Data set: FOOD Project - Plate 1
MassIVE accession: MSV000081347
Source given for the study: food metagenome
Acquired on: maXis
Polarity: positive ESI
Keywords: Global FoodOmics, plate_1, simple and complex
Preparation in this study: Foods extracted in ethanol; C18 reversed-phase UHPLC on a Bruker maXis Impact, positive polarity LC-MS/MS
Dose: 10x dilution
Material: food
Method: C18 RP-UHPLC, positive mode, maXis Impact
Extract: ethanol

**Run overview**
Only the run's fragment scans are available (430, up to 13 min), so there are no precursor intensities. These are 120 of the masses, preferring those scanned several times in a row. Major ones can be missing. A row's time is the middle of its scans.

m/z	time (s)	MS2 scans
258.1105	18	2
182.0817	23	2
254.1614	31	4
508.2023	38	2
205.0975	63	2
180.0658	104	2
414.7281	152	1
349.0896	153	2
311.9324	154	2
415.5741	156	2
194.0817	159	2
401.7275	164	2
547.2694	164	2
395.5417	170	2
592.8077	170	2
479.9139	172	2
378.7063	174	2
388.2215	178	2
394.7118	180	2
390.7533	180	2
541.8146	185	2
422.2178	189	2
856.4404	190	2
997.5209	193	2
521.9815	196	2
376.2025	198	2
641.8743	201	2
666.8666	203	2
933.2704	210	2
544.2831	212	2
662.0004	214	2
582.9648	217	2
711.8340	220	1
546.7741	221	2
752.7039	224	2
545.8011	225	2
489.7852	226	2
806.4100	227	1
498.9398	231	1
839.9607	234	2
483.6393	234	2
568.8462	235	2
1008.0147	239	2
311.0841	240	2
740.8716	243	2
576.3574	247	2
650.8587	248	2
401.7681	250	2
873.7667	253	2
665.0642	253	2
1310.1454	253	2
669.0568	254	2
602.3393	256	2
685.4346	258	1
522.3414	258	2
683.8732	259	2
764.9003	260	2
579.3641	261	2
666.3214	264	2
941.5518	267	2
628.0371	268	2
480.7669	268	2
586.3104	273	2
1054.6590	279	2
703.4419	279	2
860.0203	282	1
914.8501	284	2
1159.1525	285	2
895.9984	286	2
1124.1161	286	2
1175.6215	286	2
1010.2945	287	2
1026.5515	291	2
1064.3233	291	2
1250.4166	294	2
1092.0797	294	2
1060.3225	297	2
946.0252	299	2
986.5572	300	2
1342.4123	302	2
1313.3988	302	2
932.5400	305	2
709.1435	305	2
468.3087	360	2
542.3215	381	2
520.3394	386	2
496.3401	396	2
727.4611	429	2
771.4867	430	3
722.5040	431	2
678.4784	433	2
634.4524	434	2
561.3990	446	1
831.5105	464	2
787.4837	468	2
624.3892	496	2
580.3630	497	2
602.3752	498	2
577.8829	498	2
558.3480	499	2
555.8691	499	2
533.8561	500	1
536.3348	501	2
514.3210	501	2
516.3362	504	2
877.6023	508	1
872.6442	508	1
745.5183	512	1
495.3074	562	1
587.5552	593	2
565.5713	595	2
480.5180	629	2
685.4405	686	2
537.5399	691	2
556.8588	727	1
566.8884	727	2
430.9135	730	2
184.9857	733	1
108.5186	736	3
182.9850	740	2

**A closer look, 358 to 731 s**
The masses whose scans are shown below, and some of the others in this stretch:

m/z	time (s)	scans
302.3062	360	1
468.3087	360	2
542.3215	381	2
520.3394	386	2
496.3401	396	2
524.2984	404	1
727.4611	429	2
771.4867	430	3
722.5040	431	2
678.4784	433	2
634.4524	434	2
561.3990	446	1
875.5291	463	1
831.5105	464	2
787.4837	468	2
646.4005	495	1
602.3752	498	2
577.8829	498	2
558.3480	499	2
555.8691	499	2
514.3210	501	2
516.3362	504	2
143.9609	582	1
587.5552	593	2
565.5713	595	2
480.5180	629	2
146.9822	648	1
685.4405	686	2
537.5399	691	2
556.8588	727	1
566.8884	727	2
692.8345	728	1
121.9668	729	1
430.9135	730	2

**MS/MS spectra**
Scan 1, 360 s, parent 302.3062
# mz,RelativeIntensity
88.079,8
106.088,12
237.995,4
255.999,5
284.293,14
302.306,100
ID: The ion is C18H40NO2+.

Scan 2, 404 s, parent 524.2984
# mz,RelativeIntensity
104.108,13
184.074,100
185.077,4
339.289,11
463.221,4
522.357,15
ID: Tentatively the lipid PC 16:1;O (C24H46NO9P, [M+H]+).
Annotated peaks:
184.074 = C5H15NO4P+
104.108 = C5H14NO+

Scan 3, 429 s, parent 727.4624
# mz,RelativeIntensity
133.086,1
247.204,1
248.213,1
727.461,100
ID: [M+Na]+ of C37H68O12; a weak lead is CCCCCCCCCc1ccc(OCCOCCOCCOCCOCCOCCOCCOCCOCCOCCOCCO)cc1 or something close to it. Another ion of the same compound would help confirm this.
Annotated peaks:
727.461 = precursor
247.204 = C15H28NaO+
133.086 = C6H13O3+

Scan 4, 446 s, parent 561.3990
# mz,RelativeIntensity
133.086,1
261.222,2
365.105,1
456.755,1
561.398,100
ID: Likely Octaethylene glycol monododecyl ether, CCCCCCCCCCCCOCCOCCOCCOCCOCCOCCOCCOCCO or a close isomer (C28H58O9, [M+Na]+).
Annotated peaks:
561.398 = precursor
261.222 = C18H29O+
133.086 = C6H13O3+

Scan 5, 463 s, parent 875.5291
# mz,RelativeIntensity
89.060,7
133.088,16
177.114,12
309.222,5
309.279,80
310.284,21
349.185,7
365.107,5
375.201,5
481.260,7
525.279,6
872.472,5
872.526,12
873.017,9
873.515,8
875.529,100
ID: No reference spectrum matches. No formula scored well. Low-mass fragments fit 133.088 C6H13O3+, 89.060 C4H9O2+. Commonly read as 133.088 (polyethylene glycol unit), though other structures fit.

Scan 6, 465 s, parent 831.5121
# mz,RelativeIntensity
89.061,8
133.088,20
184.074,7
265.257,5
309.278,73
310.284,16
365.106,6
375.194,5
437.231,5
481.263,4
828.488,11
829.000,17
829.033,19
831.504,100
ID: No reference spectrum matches. No formula scored well. Low-mass fragments fit 133.088 C6H13O3+, 89.061 C4H9O2+. Commonly read as 133.088 (polyethylene glycol unit), though other structures fit.

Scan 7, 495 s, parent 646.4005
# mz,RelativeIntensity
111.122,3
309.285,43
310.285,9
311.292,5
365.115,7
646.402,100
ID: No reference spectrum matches. No formula scored well.

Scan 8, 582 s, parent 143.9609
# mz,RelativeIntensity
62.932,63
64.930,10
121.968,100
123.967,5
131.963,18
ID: Likely inorganic or metal-containing ion.

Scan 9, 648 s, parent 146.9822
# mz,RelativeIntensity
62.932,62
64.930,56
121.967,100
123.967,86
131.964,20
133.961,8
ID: Likely inorganic or metal-containing ion.

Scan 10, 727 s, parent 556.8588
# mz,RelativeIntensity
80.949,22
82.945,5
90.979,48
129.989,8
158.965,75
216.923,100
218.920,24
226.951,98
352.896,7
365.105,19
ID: Likely inorganic or metal-containing ion.

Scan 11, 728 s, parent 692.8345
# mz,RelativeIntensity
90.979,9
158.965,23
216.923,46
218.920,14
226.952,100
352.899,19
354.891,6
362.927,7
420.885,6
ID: Likely inorganic or metal-containing ion.

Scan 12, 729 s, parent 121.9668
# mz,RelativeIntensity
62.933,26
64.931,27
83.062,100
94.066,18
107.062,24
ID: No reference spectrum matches. No formula scored well.

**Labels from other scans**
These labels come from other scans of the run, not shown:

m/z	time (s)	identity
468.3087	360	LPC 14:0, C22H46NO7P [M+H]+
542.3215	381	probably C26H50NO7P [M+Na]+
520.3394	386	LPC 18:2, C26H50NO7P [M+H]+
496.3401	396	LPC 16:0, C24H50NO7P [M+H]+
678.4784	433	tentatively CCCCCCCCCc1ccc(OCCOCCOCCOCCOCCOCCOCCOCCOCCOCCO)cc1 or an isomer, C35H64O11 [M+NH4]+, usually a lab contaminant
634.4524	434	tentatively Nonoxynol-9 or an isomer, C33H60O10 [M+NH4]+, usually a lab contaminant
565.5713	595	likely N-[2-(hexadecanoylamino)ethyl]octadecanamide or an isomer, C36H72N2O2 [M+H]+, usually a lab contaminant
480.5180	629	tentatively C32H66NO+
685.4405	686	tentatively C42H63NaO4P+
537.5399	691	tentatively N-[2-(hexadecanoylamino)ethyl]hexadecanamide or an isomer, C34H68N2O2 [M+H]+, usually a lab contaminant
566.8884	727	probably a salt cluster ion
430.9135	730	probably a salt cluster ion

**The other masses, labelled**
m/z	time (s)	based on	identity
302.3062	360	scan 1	probably C18H40NO2+
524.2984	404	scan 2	tentatively PC 16:1;O, C24H46NO9P [M+H]+
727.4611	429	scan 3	tentatively CCCCCCCCCc1ccc(OCCOCCOCCOCCOCCOCCOCCOCCOCCOCCOCCO)cc1 or an isomer, C37H68O12 [M+Na]+, usually a lab contaminant
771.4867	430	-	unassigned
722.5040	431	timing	probably [M+NH4]+ of the molecule that gives 727.4611 (C37H68O12), usually a lab contaminant
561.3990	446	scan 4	likely Octaethylene glycol monododecyl ether or an isomer, C28H58O9 [M+Na]+, usually a lab contaminant
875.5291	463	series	probably a PEG-type polymer or detergent, one of a series with steps of C2H4O
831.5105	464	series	probably a PEG-type polymer or detergent, one of a series with steps of C2H4O
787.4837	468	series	probably a PEG-type polymer or detergent, one of a series with steps of C2H4O
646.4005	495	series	probably a PEG-type polymer or detergent, one of a series with steps of C2H4O
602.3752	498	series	probably a PEG-type polymer or detergent, one of a series with steps of C2H4O
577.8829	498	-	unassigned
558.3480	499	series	probably a PEG-type polymer or detergent, one of a series with steps of C2H4O
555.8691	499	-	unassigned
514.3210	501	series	probably a PEG-type polymer or detergent, one of a series with steps of C2H4O
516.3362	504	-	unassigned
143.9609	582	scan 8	probably an inorganic or metal-containing ion
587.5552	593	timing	probably [M+Na]+ of the molecule that gives 565.5713 (likely N-[2-(hexadecanoylamino)ethyl]octadecanamide or an isomer), usually a lab contaminant
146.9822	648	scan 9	probably an inorganic or metal-containing ion
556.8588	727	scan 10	probably an inorganic or metal-containing ion
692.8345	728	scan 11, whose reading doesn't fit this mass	unassigned
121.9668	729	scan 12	unassigned

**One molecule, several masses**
- At 429 s, 2 masses probably come from one molecule, tentatively CCCCCCCCCc1ccc(OCCOCCOCCOCCOCCOCCOCCOCCOCCOCCOCCO)cc1 or an isomer (C37H68O12), usually a lab contaminant: 727.4611 [M+Na]+ and 722.5040 [M+NH4]+.
- At 595 s, 2 masses probably come from one molecule, likely N-[2-(hexadecanoylamino)ethyl]octadecanamide or an isomer (C36H72N2O2), usually a lab contaminant: 565.5713 [M+H]+ and 587.5552 [M+Na]+.